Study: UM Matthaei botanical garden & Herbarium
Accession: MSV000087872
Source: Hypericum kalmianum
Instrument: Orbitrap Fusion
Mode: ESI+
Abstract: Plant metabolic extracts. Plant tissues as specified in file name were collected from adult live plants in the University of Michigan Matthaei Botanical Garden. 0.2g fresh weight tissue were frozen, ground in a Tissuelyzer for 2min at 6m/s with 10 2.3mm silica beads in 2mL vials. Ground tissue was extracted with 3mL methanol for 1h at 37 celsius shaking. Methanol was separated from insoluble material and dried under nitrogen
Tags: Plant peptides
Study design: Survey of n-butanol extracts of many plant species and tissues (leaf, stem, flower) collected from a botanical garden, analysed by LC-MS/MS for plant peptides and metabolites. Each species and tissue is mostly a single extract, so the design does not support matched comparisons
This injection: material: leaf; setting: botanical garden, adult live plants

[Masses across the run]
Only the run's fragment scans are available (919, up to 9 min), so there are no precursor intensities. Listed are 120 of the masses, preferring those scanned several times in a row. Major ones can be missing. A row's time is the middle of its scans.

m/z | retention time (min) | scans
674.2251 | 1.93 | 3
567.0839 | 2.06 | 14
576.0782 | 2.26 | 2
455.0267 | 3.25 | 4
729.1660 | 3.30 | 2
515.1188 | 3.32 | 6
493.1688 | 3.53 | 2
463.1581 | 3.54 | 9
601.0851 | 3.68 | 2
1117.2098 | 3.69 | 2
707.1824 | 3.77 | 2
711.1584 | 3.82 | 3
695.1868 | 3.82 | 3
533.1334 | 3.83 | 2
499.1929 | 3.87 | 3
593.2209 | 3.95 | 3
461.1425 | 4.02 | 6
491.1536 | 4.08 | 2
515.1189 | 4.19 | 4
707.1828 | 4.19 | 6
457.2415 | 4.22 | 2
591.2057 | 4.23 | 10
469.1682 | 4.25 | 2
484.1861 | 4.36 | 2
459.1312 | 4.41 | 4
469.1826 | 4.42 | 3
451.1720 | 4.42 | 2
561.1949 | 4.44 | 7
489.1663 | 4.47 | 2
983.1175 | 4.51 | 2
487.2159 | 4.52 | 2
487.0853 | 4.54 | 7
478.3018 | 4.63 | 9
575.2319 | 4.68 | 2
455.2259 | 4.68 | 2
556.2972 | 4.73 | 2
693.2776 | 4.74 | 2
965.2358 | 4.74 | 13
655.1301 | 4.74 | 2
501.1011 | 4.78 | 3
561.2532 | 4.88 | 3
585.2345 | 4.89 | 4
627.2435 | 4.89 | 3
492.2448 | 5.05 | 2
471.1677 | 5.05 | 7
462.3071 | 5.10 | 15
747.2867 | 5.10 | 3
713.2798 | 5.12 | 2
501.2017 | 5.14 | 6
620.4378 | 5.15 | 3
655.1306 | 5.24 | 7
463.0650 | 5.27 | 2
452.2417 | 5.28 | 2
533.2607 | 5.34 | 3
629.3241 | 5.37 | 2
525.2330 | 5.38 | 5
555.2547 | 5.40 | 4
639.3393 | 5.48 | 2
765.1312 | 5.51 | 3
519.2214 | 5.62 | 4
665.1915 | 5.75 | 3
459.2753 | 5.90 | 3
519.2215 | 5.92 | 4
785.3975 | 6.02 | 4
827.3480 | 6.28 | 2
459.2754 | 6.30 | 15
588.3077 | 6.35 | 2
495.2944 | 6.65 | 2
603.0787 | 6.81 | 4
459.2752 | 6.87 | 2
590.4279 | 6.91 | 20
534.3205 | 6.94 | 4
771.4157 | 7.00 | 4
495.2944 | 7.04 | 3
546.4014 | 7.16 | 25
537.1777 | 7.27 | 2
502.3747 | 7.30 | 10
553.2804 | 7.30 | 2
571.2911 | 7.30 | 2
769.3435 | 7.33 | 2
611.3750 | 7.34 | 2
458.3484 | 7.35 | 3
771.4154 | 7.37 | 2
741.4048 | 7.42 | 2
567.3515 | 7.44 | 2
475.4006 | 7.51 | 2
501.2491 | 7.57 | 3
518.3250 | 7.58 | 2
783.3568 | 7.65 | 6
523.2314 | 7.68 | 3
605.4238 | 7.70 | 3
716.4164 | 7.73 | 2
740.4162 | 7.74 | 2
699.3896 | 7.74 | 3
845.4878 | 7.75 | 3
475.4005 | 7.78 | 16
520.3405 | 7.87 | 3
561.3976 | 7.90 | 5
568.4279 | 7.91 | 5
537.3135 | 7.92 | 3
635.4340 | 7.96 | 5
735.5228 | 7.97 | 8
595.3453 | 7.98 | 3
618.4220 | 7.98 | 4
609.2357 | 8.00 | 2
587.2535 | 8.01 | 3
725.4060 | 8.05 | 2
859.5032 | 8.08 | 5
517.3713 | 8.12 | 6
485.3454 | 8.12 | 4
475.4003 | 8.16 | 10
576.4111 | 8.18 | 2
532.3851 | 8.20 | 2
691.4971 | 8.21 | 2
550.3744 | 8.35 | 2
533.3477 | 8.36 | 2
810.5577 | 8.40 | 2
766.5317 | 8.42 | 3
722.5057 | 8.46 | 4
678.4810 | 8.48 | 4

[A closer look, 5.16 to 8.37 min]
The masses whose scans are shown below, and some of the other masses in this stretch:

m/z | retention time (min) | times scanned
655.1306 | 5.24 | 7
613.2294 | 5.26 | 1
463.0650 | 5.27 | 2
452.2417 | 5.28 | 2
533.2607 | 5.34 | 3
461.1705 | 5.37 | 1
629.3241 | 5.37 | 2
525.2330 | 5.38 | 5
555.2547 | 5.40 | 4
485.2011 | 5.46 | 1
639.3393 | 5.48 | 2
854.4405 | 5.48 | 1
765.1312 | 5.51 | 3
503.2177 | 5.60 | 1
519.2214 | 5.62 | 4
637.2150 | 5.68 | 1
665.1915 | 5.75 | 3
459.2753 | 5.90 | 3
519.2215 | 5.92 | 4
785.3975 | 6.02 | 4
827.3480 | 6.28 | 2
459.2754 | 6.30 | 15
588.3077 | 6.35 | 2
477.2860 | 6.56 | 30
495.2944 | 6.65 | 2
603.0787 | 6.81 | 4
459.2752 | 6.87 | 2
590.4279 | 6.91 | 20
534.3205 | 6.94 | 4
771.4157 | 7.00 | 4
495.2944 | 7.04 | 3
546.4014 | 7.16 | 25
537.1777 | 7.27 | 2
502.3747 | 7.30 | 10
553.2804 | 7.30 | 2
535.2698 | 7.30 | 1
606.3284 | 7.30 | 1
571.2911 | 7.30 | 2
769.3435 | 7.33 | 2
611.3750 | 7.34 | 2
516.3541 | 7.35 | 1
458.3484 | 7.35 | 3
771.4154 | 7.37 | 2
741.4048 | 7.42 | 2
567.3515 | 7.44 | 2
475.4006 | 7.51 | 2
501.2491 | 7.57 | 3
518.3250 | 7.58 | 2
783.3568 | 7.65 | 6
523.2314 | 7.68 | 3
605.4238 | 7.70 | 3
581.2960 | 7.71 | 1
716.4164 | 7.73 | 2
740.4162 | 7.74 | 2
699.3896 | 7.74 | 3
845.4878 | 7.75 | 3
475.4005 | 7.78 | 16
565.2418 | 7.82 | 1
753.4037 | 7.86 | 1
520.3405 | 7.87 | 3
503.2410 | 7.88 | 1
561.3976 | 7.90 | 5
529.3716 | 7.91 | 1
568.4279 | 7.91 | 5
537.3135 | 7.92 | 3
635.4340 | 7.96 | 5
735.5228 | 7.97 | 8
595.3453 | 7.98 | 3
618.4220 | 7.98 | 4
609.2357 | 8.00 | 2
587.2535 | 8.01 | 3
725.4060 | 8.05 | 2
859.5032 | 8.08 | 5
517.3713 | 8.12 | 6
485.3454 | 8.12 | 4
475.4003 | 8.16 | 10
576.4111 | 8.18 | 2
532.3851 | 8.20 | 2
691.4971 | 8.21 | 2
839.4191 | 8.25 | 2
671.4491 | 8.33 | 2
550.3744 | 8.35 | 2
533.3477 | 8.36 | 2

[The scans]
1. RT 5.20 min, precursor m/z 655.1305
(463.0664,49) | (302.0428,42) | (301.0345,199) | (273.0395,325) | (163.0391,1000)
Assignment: Formula candidates: C31H27O16+, score 0.87. If right, neutral C31H26O16, [M+H]+. Under C31H27O16+: assigned ions: 463.0664 C24H15O10+, 301.0345 C15H9O7+, 273.0395 C14H9O6+, 163.0391 C9H7O3+. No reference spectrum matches.

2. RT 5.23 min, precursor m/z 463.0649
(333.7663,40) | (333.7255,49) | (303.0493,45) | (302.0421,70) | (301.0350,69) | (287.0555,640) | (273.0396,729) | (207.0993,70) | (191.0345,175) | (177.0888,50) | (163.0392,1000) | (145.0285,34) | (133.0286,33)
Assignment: Formula candidates: C22H16NaO10+, score 0.26. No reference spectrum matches.

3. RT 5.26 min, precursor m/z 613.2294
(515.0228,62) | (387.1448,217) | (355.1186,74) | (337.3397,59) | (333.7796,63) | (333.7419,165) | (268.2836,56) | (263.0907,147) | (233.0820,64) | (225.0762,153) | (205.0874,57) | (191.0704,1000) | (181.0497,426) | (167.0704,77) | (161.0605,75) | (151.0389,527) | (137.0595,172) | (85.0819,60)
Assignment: Likely formula C32H36O12 ([M+H]+, ion C32H37O12+). Confidence 0.89. Likely class: Furanoid lignans.
Fragment ions:
- 137.0595 C8H9O2+
- 151.0389 C8H7O3+
- 161.0605 C10H9O2+
- 167.0704 C9H11O3+
- 181.0497 C9H9O4+
- 191.0704 C11H11O3+
- 225.0762 C11H13O5+
- 233.0820 C13H13O4+
- 263.0907 C14H15O5+
- 355.1186 C20H19O6+
- 387.1448 C21H23O7+

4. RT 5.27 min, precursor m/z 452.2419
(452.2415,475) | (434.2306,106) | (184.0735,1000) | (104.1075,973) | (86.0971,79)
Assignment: Likely formula C20H38NO8P ([M+H]+, ion C20H39NO8P+). Confidence 0.84.
Fragment ions:
- 86.0971 C5H12N+
- 104.1075 C5H14NO+
- 184.0735 C5H15NO4P+
- 434.2306 C20H37NO7P+ (loss of H2O)
- 452.2415 C20H39NO8P+ precursor

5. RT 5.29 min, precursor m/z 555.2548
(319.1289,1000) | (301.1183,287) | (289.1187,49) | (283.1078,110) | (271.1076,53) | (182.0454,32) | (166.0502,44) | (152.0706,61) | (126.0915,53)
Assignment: Likely formula C26H38N2O11 ([M+H]+, ion C26H39N2O11+). Confidence 0.76.
Fragment ions:
- 126.0915 C7H12NO+
- 152.0706 C8H10NO2+
- 166.0502 C8H8NO3+
- 271.1076 C15H15N2O3+
- 283.1078 C16H15N2O3+
- 289.1187 C15H17N2O4+
- 301.1183 C16H17N2O4+
- 319.1289 C16H19N2O5+

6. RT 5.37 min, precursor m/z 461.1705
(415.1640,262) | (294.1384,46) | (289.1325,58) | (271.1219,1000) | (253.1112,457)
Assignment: Precursor loses CH2O2 to 415.1640. Formula candidates: C26H25N2O6+, score 0.64; C17H35O10P2+, score 0.20; C18H29N4O8S+, score 0.14. If right, neutral C26H24N2O6, [M+H]+. Under C26H25N2O6+: assigned ions: 415.1640 C25H23N2O4+, 289.1325 C19H17N2O+, 271.1219 C19H15N2+. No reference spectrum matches.

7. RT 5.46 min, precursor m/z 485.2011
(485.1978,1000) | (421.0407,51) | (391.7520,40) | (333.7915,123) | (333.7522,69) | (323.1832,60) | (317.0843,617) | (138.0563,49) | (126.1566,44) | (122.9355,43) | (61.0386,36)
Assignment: Ion formula probably C21H34NaO11+. A better scan would help confirm this. Confidence 0.67.
Fragment ions:
- 317.0843 C11H18NaO9+
- 323.1832 C16H28NaO5+
- 485.1978 C21H34NaO11+ precursor

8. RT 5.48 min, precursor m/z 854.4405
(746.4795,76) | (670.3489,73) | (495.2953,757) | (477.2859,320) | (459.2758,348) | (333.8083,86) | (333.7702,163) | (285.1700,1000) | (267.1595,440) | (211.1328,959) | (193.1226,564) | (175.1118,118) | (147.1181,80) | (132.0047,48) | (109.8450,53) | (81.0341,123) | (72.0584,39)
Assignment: Ion formula probably C39H68NO19+. Confidence 0.68.
Fragment ions:
- 81.0341 C5H5O+
- 175.1118 C12H15O+
- 193.1226 C12H17O2+
- 211.1328 C12H19O3+
- 267.1595 C15H23O4+
- 285.1700 C15H25O5+
- 459.2758 C27H39O6+
- 477.2859 C27H41O7+
- 495.2953 C27H43O8+
- 670.3489 C26H56NO18+

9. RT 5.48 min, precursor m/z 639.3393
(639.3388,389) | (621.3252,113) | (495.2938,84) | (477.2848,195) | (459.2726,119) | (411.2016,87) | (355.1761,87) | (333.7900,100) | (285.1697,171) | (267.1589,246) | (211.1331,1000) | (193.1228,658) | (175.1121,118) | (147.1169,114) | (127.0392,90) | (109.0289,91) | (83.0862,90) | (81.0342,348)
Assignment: Precursor loses C6H10O5 to 477.2848. Formula candidates: C33H51O12+, score 0.70. If right, neutral C33H50O12, [M+H]+. Under C33H51O12+: fragment formulas: 621.3252 C33H49O11+, 495.2938 C27H43O8+, 477.2848 C27H41O7+, 459.2726 C27H39O6+, 411.2016 C21H31O8+, 355.1761 C18H27O7+, 285.1697 C15H25O5+, 267.1589 C15H23O4+, 211.1331 C12H19O3+, 193.1228 C12H17O2+, 175.1121 C12H15O+, 147.1169 C11H15+, 127.0392 C6H7O3+, 109.0289 C6H5O2+, 83.0862 C6H11+, 81.0342 C5H5O+. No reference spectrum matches.

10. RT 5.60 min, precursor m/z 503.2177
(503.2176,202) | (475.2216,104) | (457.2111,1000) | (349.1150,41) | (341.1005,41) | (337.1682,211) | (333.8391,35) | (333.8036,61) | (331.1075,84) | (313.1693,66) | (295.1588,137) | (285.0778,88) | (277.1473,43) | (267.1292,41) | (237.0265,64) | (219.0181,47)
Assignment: Precursor loses CO to 475.2216, CH2O2 to 457.2111. No confident formula. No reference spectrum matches.

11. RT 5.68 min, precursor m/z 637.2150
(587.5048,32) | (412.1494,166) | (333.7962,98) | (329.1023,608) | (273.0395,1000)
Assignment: Likely formula C30H36O15 ([M+H]+, ion C30H37O15+). A better scan would help confirm this. Confidence 0.85.
Fragment ions:
- 273.0395 C14H9O6+
- 329.1023 C18H17O6+

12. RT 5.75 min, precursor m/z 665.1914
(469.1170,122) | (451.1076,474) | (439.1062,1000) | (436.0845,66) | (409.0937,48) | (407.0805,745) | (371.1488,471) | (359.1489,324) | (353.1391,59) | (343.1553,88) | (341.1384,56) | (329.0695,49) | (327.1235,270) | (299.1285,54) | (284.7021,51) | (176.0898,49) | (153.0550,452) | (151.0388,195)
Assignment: Small ions: 153.0550 C8H9O3+. Formula candidates: C21H38N4O18P+, score 0.15. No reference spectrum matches.

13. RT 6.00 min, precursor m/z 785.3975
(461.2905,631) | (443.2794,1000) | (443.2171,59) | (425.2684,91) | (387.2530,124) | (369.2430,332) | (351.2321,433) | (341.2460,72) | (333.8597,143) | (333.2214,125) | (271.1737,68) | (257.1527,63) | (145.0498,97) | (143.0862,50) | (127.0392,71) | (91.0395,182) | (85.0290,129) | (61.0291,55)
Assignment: Ion formula probably C39H61O16+. Confidence 0.82.
Fragment ions:
- 61.0291 C2H5O2+
- 85.0290 C4H5O2+
- 91.0395 C3H7O3+
- 127.0392 C6H7O3+
- 143.0862 C11H11+
- 145.0498 C6H9O4+
- 257.1527 C17H21O2+
- 333.2214 C24H29O+
- 351.2321 C24H31O2+
- 369.2430 C24H33O3+
- 387.2530 C24H35O4+
- 425.2684 C27H37O4+
- 443.2794 C27H39O5+
- 461.2905 C27H41O6+

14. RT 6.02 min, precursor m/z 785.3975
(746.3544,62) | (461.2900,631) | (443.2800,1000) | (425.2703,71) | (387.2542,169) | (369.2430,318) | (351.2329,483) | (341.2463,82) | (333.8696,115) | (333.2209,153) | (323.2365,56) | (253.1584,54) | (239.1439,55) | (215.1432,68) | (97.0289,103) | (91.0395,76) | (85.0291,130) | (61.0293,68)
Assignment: Ion formula probably C39H61O16+. Confidence 0.82.
Fragment ions:
- 61.0293 C2H5O2+
- 85.0291 C4H5O2+
- 91.0395 C3H7O3+
- 97.0289 C5H5O2+
- 215.1432 C15H19O+
- 239.1439 C17H19O+
- 253.1584 C18H21O+
- 323.2365 C23H31O+
- 333.2209 C24H29O+
- 341.2463 C23H33O2+
- 351.2329 C24H31O2+
- 369.2430 C24H33O3+
- 387.2542 C24H35O4+
- 425.2703 C27H37O4+
- 443.2800 C27H39O5+
- 461.2900 C27H41O6+

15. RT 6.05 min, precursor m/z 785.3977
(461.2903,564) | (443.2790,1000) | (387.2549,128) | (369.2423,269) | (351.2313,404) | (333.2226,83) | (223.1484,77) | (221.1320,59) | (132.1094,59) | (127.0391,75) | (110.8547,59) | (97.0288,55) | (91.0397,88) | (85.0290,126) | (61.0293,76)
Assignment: Ion formula probably C39H61O16+. Confidence 0.82.
Fragment ions:
- 61.0293 C2H5O2+
- 85.0290 C4H5O2+
- 91.0397 C3H7O3+
- 97.0288 C5H5O2+
- 127.0391 C6H7O3+
- 221.1320 C17H17+
- 223.1484 C17H19+
- 333.2226 C24H29O+
- 351.2313 C24H31O2+
- 369.2423 C24H33O3+
- 387.2549 C24H35O4+
- 443.2790 C27H39O5+
- 461.2903 C27H41O6+

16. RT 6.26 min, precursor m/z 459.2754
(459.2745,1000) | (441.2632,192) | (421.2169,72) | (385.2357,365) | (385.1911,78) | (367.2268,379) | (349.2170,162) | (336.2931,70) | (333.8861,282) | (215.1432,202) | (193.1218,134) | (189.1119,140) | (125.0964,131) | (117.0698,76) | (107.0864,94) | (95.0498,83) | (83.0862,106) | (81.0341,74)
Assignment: Ion formula probably C27H39O6+. Confidence 0.81.
Fragment ions:
- 81.0341 C5H5O+
- 83.0862 C6H11+
- 95.0498 C6H7O+
- 107.0864 C8H11+
- 117.0698 C9H9+
- 125.0964 C8H13O+
- 189.1119 C9H17O4+
- 193.1218 C12H17O2+
- 215.1432 C15H19O+
- 349.2170 C24H29O2+
- 367.2268 C24H31O3+ (loss of C3H8O3)
- 441.2632 C27H37O5+ (loss of H2O)
- 459.2745 C27H39O6+ precursor

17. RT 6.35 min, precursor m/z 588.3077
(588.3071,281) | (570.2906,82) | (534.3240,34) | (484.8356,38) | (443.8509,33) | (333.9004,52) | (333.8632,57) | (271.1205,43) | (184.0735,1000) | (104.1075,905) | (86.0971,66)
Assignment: Small ions: 104.1075 C5H14NO+, 86.0971 C5H12N+. Commonly read as 104.1075 (choline), though other structures fit. No confident formula. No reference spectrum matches.

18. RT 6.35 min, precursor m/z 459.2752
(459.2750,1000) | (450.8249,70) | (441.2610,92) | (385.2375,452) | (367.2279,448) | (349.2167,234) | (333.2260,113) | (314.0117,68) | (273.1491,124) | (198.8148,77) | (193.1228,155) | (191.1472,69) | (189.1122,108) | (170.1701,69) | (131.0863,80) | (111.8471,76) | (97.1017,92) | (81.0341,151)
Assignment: Ion formula probably C27H39O6+. Confidence 0.70.
Fragment ions:
- 81.0341 C5H5O+
- 97.1017 C7H13+
- 131.0863 C10H11+
- 189.1122 C9H17O4+
- 193.1228 C12H17O2+
- 273.1491 C17H21O3+
- 333.2260 C17H33O6+
- 349.2167 C24H29O2+
- 367.2279 C24H31O3+ (loss of C3H8O3)
- 385.2375 C24H33O4+ (loss of C3H6O2)
- 459.2750 C27H39O6+ precursor

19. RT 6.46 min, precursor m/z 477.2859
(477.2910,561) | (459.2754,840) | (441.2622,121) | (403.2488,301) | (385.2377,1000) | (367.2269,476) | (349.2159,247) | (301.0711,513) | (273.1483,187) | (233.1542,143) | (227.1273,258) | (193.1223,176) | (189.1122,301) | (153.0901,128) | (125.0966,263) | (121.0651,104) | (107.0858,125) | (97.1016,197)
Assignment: Precursor loses H2O to 459.2754. Small ions: 125.0966 C8H13O+, 121.0651 C8H9O+, 107.0858 C8H11+, 97.1016 C7H13+. No confident formula. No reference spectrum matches.

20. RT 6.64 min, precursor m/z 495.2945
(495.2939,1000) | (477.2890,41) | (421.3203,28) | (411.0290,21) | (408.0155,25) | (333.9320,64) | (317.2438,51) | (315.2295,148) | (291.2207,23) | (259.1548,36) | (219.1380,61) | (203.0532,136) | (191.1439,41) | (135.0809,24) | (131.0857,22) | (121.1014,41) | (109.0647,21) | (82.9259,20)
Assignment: Ion formula probably C25H44NaO8+. A better scan would help confirm this. Confidence 0.77.
Fragment ions:
- 109.0647 C7H9O+
- 121.1014 C9H13+
- 131.0857 C10H11+
- 135.0809 C9H11O+
- 191.1439 C13H19O+
- 203.0532 C6H12NaO6+
- 219.1380 C14H19O2+
- 259.1548 C13H23O5+
- 315.2295 C19H32NaO2+
- 317.2438 C19H34NaO2+
- 495.2939 C25H44NaO8+ precursor

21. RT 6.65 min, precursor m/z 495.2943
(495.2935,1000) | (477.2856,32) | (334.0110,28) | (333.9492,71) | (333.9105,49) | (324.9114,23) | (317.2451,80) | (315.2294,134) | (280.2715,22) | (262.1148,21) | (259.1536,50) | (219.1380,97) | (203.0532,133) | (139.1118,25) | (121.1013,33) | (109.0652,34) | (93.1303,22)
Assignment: Ion formula probably C25H44NaO8+. A better scan would help confirm this. Confidence 0.79.
Fragment ions:
- 109.0652 C7H9O+
- 121.1013 C9H13+
- 139.1118 C9H15O+
- 203.0532 C6H12NaO6+
- 219.1380 C14H19O2+
- 259.1536 C13H23O5+
- 315.2294 C19H32NaO2+
- 317.2451 C19H34NaO2+
- 495.2935 C25H44NaO8+ precursor

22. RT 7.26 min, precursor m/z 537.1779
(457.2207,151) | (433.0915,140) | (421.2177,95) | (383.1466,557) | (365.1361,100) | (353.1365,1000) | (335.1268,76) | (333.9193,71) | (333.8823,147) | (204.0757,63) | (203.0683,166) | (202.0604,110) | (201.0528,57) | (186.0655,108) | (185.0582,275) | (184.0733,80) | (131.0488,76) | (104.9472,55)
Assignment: Precursor loses SO3 to 457.2207. Formula candidates: C25H28F3N4O4S+, score 0.25. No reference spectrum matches.

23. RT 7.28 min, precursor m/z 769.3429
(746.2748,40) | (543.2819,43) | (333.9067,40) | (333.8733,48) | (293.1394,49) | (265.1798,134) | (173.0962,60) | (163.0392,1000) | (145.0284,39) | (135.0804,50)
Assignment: Likely formula C41H52O14 ([M+H]+, ion C41H53O14+). Confidence 0.71.
Fragment ions:
- 135.0804 C9H11O+
- 163.0392 C9H7O3+
- 173.0962 C12H13O+
- 265.1798 C16H25O3+
- 293.1394 C16H21O5+
- 543.2819 C27H43O11+

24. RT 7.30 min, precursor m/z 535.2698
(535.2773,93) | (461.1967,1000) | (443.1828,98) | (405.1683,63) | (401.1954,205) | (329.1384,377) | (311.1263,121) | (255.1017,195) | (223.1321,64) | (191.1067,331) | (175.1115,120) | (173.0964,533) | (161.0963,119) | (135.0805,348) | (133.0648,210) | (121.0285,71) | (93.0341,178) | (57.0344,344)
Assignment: Ion formula probably C32H39O7+. Confidence 0.65.
Fragment ions:
- 57.0344 C3H5O+
- 93.0341 C6H5O+
- 121.0285 C7H5O2+
- 133.0648 C9H9O+
- 135.0805 C9H11O+
- 161.0963 C11H13O+
- 173.0964 C12H13O+
- 175.1115 C12H15O+
- 191.1067 C12H15O2+
- 223.1321 C13H19O3+
- 255.1017 C16H15O3+
- 329.1384 C19H21O5+
- 401.1954 C23H29O6+
- 405.1683 C25H25O5+
- 461.1967 C28H29O6+ (loss of C4H10O)

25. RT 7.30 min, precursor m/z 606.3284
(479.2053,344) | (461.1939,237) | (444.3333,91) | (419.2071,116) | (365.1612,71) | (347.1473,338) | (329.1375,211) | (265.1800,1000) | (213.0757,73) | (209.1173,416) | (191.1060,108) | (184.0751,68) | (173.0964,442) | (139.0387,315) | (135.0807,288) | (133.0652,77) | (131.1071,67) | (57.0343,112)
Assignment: Small ions: 135.0807 C9H11O+, 131.1071 C7H15O2+, 57.0343 C3H5O+. No confident formula. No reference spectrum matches.

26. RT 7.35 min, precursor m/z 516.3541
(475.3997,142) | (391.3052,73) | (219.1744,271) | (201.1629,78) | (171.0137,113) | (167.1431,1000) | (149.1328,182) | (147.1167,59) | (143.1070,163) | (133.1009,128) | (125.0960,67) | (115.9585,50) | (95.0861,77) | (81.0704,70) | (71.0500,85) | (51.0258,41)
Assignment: Formula candidates: C27H50NO8+, score 0.65. Under C27H50NO8+: fragments: 391.3052 C21H43O6+, 219.1744 C15H23O+, 201.1629 C15H21+, 167.1431 C11H19O+, 149.1328 C11H17+, 147.1167 C11H15+, 143.1070 C8H15O2+, 133.1009 C10H13+, 125.0960 C8H13O+, 95.0861 C7H11+, 81.0704 C6H9+, 71.0500 C4H7O+. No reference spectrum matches.

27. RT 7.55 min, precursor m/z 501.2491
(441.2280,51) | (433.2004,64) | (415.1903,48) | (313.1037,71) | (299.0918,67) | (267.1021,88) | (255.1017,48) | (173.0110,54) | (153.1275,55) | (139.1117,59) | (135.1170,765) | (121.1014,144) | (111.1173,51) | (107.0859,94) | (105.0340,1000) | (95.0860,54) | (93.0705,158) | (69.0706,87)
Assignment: Likely formula C28H36O8 ([M+H]+, ion C28H37O8+). Confidence 0.72.
Fragment ions:
- 69.0706 C5H9+
- 93.0705 C7H9+
- 95.0860 C7H11+
- 105.0340 C7H5O+
- 107.0859 C8H11+
- 111.1173 C8H15+
- 121.1014 C9H13+
- 135.1170 C10H15+
- 139.1117 C9H15O+
- 153.1275 C10H17O+
- 255.1017 C16H15O3+
- 267.1021 C17H15O3+
- 299.0918 C17H15O5+
- 415.1903 C27H27O4+
- 433.2004 C27H29O5+
- 441.2280 C26H33O6+ (loss of C2H4O2)

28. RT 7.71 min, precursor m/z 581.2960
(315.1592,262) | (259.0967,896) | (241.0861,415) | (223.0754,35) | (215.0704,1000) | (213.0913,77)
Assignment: Formula candidates: C30H45O11+, score 0.86. Under C30H45O11+: assigned product ions: 315.1592 C19H23O4+, 259.0967 C15H15O4+, 241.0861 C15H13O3+, 215.0704 C13H11O3+, 213.0913 C14H13O2+. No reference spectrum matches.

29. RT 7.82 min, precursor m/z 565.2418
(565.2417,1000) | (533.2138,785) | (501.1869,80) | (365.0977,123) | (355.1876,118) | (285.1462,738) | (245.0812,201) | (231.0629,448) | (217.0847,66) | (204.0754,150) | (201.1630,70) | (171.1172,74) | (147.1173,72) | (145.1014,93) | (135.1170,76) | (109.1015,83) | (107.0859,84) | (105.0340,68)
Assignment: Small ions: 171.1172 C13H15+, 147.1173 C11H15+, 145.1014 C11H13+, 135.1170 C10H15+, 109.1015 C8H13+, 107.0859 C8H11+. Formula candidates: C30H38NaO9+, score 0.08. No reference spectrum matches.

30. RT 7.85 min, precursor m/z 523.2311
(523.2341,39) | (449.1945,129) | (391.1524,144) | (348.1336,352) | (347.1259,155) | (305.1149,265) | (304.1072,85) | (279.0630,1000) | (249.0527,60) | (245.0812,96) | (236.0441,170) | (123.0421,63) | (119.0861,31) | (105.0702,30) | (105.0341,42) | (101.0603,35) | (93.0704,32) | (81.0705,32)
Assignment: Ion formula probably C28H36NaO8+. A better scan would help confirm this. Confidence 0.69.
Fragment ions:
- 105.0341 C7H5O+
- 123.0421 C5H8NaO2+
- 236.0441 C13H9NaO3+•
- 245.0812 C14H13O4+
- 249.0527 C14H10NaO3+
- 279.0630 C15H12NaO4+
- 305.1149 C18H18NaO3+
- 347.1259 C20H20NaO4+
- 348.1336 C20H21NaO4+•
- 391.1524 C22H24NaO5+
- 523.2341 C28H36NaO8+ precursor

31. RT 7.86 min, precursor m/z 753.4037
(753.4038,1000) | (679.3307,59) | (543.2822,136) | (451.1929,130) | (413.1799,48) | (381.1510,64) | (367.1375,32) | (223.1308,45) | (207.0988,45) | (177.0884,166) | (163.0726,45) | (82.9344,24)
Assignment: Formula candidates: C37H62NaO14+, score 0.44. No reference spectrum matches.

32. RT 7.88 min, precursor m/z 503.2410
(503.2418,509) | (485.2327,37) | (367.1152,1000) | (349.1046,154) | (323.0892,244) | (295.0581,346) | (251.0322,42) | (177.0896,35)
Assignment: Ion formula probably C29H36NaO6+. Confidence 0.55.
Fragment ions:
- 251.0322 C13H8NaO4+
- 295.0581 C15H12NaO5+
- 323.0892 C17H16NaO5+
- 349.1046 C19H18NaO5+
- 367.1152 C19H20NaO6+
- 503.2418 C29H36NaO6+ precursor

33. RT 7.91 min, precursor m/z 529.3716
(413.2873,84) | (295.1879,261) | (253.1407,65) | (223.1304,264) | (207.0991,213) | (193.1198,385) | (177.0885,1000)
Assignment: Formula candidates: C27H54NaO8+, score 0.27. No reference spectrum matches.

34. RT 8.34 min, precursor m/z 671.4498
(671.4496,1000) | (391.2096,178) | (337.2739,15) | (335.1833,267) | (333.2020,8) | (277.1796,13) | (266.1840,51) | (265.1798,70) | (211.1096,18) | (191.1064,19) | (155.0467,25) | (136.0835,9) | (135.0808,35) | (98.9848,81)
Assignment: Ion formula probably C38H64NaO8+. Confidence 0.54.
Fragment ions:
- 135.0808 C9H11O+
- 155.0467 C9H8NaO+
- 191.1064 C12H15O2+
- 211.1096 C13H16NaO+
- 265.1798 C16H25O3+
- 277.1796 C17H25O3+
- 335.1833 C17H28NaO5+
- 337.2739 C21H37O3+
- 391.2096 C20H32NaO6+
- 671.4496 C38H64NaO8+ precursor

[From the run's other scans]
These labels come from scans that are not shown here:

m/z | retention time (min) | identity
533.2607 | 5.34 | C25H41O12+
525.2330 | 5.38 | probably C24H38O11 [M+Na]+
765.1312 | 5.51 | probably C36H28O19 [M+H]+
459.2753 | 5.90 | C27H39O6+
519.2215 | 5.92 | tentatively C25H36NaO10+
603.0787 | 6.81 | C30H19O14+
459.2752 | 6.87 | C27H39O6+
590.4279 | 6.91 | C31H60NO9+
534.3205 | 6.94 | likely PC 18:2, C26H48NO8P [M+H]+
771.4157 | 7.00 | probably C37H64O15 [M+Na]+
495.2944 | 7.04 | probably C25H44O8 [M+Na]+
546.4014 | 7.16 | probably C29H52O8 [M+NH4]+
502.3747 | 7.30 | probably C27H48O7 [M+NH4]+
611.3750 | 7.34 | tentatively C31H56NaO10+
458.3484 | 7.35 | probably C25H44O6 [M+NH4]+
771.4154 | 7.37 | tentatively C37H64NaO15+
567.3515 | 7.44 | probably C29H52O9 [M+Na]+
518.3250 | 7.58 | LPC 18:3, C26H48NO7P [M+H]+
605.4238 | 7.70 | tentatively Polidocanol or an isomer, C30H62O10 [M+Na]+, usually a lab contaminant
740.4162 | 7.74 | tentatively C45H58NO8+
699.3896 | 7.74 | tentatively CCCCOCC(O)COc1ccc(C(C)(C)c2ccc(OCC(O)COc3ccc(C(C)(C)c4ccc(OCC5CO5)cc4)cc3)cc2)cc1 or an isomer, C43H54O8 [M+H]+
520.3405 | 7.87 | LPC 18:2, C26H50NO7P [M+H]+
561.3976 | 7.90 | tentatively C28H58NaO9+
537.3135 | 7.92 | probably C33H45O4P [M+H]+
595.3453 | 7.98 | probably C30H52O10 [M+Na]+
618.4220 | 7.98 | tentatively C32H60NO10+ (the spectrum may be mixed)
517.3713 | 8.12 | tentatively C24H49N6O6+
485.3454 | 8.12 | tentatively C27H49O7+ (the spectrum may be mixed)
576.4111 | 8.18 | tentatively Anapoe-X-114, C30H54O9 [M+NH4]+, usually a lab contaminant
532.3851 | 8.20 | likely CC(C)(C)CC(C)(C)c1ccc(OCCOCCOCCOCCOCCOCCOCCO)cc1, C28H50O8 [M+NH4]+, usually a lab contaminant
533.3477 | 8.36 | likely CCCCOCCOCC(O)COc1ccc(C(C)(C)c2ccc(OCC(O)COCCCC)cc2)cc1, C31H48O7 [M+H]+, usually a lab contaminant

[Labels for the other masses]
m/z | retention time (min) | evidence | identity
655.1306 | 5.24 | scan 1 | not assigned
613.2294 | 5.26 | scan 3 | probably C32H36O12 [M+H]+
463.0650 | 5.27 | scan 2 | not assigned
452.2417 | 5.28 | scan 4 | probably C20H38NO8P [M+H]+
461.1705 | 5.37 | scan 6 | not assigned
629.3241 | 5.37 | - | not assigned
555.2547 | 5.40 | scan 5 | probably C26H38N2O11 [M+H]+
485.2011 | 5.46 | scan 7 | tentatively C21H34NaO11+
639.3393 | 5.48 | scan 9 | not assigned
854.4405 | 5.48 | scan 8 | tentatively C39H68NO19+
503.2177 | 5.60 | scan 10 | not assigned
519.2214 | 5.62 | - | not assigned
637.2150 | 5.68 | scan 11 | probably C30H36O15 [M+H]+
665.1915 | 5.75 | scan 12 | not assigned
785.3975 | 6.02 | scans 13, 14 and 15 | tentatively C39H61O16+
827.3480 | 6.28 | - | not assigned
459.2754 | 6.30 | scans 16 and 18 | tentatively C27H39O6+
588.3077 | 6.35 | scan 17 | not assigned
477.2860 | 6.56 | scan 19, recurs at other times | not assigned (perhaps background, or a peak's tail)
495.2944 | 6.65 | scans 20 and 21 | tentatively C25H44NaO8+
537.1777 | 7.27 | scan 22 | not assigned
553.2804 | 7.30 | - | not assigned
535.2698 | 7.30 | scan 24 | tentatively C32H39O7+
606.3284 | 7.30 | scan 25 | not assigned
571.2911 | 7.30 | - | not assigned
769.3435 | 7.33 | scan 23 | probably C41H52O14 [M+H]+
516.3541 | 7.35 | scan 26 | not assigned
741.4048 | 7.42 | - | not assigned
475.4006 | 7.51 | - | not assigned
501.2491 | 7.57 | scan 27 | probably C28H36O8 [M+H]+
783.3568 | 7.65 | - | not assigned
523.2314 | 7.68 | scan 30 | tentatively C28H36NaO8+
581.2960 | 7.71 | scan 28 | not assigned
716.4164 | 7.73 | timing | probably [M+NH4]+ of the molecule that gives 699.3896 (C43H54O8)
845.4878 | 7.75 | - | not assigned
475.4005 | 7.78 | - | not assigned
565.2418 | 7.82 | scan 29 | not assigned
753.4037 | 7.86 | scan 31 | not assigned
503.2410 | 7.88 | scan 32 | tentatively C29H36NaO6+
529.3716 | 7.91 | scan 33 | not assigned
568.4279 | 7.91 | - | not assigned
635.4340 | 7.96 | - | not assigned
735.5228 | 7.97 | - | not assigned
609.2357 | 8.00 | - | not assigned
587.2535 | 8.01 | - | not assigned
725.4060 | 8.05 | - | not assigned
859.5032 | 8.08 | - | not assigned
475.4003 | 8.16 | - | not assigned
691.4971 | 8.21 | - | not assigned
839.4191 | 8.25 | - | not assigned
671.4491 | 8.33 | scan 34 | tentatively C38H64NaO8+
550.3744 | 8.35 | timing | probably [M+NH4]+ of the molecule that gives 533.3477 (C31H48O7), usually a lab contaminant

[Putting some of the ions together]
- At 7.74 min, 2 masses probably come from one molecule, tentatively CCCCOCC(O)COc1ccc(C(C)(C)c2ccc(OCC(O)COc3ccc(C(C)(C)c4ccc(OCC5CO5)cc4)cc3)cc2)cc1 or an isomer (C43H54O8): 699.3896 [M+H]+ and 716.4164 [M+NH4]+.
- At 8.36 min, 2 masses probably come from one molecule, likely CCCCOCCOCC(O)COc1ccc(C(C)(C)c2ccc(OCC(O)COCCCC)cc2)cc1 (C31H48O7), usually a lab contaminant: 533.3477 [M+H]+ and 550.3744 [M+NH4]+.